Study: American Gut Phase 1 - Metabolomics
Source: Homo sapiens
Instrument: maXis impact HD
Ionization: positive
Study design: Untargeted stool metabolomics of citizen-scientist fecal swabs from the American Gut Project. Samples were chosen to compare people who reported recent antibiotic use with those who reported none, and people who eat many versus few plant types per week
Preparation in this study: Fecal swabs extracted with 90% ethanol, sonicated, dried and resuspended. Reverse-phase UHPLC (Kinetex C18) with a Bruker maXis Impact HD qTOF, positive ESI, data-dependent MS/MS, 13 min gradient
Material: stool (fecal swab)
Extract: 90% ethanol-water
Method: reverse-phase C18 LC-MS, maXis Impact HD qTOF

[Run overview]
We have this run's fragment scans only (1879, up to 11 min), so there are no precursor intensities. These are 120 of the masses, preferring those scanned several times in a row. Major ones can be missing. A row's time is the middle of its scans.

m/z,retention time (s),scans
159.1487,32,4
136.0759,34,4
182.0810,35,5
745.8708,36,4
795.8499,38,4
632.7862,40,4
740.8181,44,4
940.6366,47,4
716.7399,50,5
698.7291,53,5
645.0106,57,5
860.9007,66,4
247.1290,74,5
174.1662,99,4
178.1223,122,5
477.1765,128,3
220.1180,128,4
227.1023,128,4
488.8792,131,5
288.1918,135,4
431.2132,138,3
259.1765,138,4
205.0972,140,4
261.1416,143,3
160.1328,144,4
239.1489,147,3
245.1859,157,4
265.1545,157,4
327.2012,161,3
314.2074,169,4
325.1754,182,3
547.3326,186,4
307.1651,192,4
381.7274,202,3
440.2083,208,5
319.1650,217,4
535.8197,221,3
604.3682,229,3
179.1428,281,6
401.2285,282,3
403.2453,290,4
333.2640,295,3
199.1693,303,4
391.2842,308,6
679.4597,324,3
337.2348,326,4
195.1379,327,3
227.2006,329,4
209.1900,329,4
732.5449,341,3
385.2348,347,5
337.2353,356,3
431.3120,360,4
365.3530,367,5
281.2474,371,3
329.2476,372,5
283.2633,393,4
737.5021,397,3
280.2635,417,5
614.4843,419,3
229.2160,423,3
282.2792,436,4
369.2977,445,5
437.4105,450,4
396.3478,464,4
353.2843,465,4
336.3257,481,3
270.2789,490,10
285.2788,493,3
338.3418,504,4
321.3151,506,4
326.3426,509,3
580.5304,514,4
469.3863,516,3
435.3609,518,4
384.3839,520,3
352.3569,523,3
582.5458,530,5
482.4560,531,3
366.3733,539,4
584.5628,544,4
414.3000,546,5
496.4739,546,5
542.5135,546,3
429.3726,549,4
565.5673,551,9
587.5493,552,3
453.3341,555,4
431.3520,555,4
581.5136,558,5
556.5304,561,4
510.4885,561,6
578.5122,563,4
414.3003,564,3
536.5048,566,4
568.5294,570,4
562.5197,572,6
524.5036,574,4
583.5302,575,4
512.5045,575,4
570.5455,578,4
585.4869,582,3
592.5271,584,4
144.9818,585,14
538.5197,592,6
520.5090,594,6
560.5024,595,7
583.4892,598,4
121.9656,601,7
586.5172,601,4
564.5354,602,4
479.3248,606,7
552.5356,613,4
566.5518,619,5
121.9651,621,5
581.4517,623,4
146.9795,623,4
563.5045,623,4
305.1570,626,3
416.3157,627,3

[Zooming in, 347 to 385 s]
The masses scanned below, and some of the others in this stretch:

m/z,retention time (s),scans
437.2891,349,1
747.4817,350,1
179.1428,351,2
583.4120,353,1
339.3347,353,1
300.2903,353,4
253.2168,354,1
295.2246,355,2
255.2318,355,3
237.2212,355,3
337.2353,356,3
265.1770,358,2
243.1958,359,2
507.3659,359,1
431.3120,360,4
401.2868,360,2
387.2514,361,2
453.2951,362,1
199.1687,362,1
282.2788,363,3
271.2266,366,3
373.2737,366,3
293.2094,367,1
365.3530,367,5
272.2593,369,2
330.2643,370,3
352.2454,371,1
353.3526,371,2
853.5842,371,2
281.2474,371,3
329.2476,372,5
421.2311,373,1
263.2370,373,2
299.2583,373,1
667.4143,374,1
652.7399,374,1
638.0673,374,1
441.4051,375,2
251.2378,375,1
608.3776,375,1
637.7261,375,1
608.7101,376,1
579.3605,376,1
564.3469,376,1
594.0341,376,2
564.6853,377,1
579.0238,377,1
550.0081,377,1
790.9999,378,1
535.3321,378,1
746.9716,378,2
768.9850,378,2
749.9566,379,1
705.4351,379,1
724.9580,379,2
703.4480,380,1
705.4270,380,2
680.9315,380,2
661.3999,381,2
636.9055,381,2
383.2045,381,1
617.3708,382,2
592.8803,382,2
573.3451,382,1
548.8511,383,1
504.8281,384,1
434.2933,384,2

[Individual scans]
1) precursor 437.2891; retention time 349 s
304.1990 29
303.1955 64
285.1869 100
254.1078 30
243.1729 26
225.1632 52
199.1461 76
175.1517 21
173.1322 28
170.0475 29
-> The ion is C25H41O6+. Some main peaks are unassigned, so the spectrum may be mixed.

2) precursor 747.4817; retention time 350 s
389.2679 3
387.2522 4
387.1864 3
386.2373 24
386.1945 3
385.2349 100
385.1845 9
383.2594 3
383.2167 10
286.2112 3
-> Ion formula probably C44H68NaO8+. (p = 0.76)

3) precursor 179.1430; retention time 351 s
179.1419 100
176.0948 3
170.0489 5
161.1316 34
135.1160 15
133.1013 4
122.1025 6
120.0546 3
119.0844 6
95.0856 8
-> The ion is C12H19O+. (p = 0.99).
Structure candidates for C12H18O [M+H]+, most likely first:
  2-cyclohexylidenecyclohexan-1-one, O=C1CCCCC1=C1CCCCC1: 16%
  C=CC1(C)C(=C)OC2CCCCC21: 8%
  Geijerone, C=CC1(C)CCC(=O)CC1C(=C)C: 6%
  something else: 70%

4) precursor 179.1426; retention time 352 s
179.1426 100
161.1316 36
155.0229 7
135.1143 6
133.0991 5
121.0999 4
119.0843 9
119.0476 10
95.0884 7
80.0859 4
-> The ion is C12H19O+. This scan alone may not settle the call. (p = 0.97).
Structure candidates for C12H18O [M+H]+, most likely first:
  2-cyclohexylidenecyclohexan-1-one, O=C1CCCCC1=C1CCCCC1: 15%
  C=CC1(C)C(=C)OC2CCCCC21: 7%
  Geijerone, C=CC1(C)CCC(=O)CC1C(=C)C: 6%
  something else: 72%

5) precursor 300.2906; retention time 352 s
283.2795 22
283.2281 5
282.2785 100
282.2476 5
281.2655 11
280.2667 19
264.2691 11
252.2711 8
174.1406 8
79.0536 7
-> The ion is C18H38NO2+. This scan alone may not settle the call. (p = 0.90)

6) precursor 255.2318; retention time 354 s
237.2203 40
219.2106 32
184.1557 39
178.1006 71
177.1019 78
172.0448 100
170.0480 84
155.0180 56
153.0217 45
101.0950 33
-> Ion C16H31O2+, likely [M+H]+ of C16H30O2; structure open. Some main peaks are unassigned, so the spectrum may be mixed.

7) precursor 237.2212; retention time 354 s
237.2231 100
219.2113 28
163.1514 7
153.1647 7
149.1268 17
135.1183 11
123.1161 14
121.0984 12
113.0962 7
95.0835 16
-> Elutes with scan 6, and together they fit one molecule, C16H30O2, as [M+H]+ there and [M+H-H2O]+ here. Going by this scan only: Small ions: 123.1161 C9H15+.

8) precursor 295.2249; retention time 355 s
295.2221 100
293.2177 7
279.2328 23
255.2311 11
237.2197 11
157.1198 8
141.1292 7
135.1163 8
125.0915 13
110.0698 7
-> Small ions: 135.1163 C10H15+.

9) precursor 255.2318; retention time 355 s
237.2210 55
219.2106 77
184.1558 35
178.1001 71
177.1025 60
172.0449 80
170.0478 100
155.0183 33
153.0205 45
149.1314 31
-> Ion C16H31O2+, likely [M+H]+ of C16H30O2; structure open.

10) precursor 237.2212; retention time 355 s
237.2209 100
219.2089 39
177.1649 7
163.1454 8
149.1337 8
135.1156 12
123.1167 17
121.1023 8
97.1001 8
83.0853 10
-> Appears at about the same time as scan 6, and the two masses fit one molecule, C16H30O2, as [M+H]+ there and [M+H-H2O]+ here. That would make the ion C16H29O+.
Structure candidates for C16H28O [M+H]+, most likely first:
  Ambroxide, CC1(C)CCCC2(C)C1CCC1(C)OCCC12: 11%
  something else: 89%

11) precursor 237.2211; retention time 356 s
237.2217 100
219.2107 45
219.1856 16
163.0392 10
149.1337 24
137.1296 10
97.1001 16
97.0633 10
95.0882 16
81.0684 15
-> Elutes with scan 6, and together they fit one molecule, C16H30O2, as [M+H]+ there and [M+H-H2O]+ here. So this ion is probably C16H29O+.

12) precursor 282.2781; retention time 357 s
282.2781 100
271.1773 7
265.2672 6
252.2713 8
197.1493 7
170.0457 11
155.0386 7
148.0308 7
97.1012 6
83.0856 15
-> Ion formula probably C18H36NO+. This scan alone may not settle the call.

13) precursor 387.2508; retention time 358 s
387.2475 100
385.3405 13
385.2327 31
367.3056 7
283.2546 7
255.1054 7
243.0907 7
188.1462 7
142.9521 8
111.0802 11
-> Ion formula probably C22H36NaO4+.

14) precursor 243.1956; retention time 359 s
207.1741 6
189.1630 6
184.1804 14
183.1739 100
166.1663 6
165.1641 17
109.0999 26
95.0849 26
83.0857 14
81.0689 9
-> The ion is C14H27O3+. This scan alone may not settle the call. (p = 0.93)

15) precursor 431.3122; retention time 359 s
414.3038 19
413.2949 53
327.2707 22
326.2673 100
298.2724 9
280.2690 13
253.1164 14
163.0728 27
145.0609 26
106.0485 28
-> Ion formula probably C22H43N2O6+. This scan alone may not settle the call. (p = 0.81)

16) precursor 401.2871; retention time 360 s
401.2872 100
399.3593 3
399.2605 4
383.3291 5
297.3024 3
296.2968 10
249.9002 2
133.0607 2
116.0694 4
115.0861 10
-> Ion formula probably C20H42NaO6+. Another ion of the same compound would help confirm this.

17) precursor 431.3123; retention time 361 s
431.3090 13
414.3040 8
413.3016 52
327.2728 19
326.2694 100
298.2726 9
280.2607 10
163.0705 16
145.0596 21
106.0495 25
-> Ion formula probably C22H43N2O6+. This scan alone may not settle the call.

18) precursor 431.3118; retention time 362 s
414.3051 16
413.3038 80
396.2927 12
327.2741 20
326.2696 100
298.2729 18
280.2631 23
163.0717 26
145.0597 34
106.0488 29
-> Ion formula probably C22H43N2O6+. This scan alone may not settle the call.

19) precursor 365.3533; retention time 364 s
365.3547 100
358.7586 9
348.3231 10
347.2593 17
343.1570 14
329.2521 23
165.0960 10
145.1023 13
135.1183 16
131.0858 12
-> Unassigned.

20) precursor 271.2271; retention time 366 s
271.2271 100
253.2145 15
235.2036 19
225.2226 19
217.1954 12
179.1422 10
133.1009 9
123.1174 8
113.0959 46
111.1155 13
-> The ion is C16H31O3+. This scan alone may not settle the call.

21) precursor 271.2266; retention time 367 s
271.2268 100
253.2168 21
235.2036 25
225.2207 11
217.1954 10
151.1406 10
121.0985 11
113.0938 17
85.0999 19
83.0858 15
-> The ion is C16H31O3+.

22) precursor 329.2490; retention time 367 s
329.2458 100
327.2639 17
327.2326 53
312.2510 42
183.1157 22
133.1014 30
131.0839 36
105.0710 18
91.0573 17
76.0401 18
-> Unassigned.

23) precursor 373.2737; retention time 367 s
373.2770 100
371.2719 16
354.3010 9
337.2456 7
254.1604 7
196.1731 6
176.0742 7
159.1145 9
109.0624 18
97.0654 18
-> Not annotated.

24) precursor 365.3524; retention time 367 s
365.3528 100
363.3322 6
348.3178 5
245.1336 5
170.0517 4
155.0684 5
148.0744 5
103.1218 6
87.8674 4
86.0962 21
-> Ion formula probably C23H45N2O+.

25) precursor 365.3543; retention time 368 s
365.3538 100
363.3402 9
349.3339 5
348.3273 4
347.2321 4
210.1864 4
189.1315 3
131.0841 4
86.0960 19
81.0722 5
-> Mass differences fit NH3 to 348.3273. Small ions: 86.0960 C5H12N+.

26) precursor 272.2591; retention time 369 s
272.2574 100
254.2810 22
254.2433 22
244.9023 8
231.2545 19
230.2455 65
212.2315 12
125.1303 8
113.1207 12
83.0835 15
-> The ion is C16H34NO2+. This scan alone may not settle the call. Some main peaks are unassigned, so the spectrum may be mixed.

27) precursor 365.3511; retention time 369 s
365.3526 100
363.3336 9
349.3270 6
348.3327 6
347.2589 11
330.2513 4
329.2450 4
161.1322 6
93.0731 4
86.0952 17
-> Small ions: 161.1322 C12H17+.

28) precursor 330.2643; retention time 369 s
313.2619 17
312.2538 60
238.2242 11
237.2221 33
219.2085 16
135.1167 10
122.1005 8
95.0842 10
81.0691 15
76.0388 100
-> Ion formula probably C18H36NO4+. This scan alone may not settle the call.

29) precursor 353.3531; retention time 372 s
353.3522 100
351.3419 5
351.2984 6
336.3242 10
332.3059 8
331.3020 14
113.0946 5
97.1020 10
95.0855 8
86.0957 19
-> Ion formula probably C22H45N2O+. The call may need more than this one scan.

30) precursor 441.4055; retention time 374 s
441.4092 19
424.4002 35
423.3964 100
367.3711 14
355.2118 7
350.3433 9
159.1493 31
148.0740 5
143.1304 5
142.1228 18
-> Ion C26H53N2O3+, likely [M+H]+ of C26H52N2O3; structure open.

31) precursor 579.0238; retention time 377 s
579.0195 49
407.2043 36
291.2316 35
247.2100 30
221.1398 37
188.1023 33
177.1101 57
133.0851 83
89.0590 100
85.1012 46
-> Small ions: 133.0851 C6H13O3+, 89.0590 C4H9O2+, 85.1012 C6H13+.

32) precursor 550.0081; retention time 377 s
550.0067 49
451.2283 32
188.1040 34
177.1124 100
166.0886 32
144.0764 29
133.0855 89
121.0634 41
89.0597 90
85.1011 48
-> Small ions: 144.0764 C5H10N3O2+, 133.0855 C6H13O3+, 89.0597 C4H9O2+, 85.1011 C6H13+.

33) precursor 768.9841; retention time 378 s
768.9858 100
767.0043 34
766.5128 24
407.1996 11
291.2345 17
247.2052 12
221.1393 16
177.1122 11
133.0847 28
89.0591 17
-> Small ions: 89.0591 C4H9O2+.

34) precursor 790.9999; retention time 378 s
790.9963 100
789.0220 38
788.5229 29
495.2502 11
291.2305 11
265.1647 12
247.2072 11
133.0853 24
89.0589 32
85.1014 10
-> Small ions: 133.0853 C6H13O3+, 89.0589 C4H9O2+.

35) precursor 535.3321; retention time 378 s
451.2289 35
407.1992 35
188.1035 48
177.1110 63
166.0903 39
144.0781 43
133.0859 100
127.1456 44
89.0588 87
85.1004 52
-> Small ions: 133.0859 C6H13O3+, 85.1004 C6H13+.

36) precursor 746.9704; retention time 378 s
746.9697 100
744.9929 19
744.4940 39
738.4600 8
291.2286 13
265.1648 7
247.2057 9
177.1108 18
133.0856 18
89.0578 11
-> Small ions: 133.0856 C6H13O3+.

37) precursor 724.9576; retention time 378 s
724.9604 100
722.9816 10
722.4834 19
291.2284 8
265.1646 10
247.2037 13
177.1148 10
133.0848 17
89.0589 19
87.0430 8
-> Small ions: 89.0589 C4H9O2+.

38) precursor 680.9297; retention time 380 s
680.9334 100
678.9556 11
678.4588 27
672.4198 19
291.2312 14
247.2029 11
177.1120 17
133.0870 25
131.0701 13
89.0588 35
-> Small ions: 131.0701 C6H11O3+, 89.0588 C4H9O2+.

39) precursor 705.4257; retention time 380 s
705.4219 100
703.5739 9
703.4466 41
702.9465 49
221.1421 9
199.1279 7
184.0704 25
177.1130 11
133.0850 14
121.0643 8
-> Small ions: 133.0850 C6H13O3+, 121.0643 C8H9O+.

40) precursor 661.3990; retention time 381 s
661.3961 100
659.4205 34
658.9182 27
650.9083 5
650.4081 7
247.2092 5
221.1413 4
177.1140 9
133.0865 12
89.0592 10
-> Small ions: 89.0592 C4H9O2+.

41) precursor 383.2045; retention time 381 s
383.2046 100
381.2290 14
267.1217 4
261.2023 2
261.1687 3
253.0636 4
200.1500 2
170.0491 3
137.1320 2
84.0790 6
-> Small ions: 137.1320 C10H17+.

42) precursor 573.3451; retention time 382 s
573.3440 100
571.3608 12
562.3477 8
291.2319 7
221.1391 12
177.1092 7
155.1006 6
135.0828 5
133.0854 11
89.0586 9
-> Small ions: 133.0854 C6H13O3+.

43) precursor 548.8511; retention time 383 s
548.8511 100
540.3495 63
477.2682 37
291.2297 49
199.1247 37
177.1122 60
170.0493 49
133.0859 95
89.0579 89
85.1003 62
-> Small ions: 133.0859 C6H13O3+.

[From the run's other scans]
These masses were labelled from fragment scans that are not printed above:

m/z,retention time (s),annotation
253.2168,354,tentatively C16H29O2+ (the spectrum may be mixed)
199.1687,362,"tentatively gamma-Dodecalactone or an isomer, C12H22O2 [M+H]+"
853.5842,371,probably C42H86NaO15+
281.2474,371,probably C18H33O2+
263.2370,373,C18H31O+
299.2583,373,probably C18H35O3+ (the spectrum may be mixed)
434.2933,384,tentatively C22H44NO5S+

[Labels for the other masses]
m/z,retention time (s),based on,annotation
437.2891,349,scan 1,probably C25H41O6+ (the spectrum may be mixed)
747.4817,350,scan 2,tentatively C44H68NaO8+
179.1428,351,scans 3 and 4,C12H19O+
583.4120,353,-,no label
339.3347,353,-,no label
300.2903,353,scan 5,probably C18H38NO2+
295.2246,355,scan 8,no label
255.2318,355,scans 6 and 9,probably C16H30O2 [M+H]+ (the spectrum may be mixed)
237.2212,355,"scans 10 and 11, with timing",probably [M+H-H2O]+ of the molecule that gives 255.2318 (C16H30O2)
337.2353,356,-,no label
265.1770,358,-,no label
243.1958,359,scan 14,probably C14H27O3+
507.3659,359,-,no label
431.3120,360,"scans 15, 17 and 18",tentatively C22H43N2O6+
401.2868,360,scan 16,tentatively C20H42NaO6+
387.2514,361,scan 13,tentatively C22H36NaO4+
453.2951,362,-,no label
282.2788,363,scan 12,tentatively C18H36NO+
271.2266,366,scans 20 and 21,probably C16H31O3+
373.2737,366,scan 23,no label
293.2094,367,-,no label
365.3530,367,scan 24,tentatively C23H45N2O+
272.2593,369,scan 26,probably C16H34NO2+ (the spectrum may be mixed)
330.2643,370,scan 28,tentatively C18H36NO4+
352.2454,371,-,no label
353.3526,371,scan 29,tentatively C22H45N2O+
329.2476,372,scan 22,no label
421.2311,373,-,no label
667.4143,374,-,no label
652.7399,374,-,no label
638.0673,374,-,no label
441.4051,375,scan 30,probably C26H52N2O3 [M+H]+
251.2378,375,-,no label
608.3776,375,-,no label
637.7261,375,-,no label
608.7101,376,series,"likely an ethoxylated polymer, in a series 44.026 Da apart in neutral mass"
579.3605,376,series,"likely an ethoxylated polymer, in a series 44.026 Da apart in neutral mass"
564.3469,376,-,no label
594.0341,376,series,"likely an ethoxylated polymer, in a series 44.026 Da apart in neutral mass"
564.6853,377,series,"likely an ethoxylated polymer, in a series 44.026 Da apart in neutral mass"
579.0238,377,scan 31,no label
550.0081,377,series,"likely an ethoxylated polymer, in a series 44.026 Da apart in neutral mass"
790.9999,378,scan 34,no label
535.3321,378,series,"likely an ethoxylated polymer, in a series 44.026 Da apart in neutral mass"
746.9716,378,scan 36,no label
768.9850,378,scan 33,no label
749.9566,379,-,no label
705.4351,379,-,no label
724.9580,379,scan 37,no label
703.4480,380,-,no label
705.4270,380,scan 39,no label
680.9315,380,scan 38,no label
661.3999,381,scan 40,no label
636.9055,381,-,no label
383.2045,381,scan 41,no label
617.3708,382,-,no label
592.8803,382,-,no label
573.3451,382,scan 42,no label
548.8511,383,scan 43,no label
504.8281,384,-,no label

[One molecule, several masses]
- At 355 s, 2 masses probably come from one molecule, C16H30O2: 255.2318 [M+H]+ and 237.2212 [M+H-H2O]+.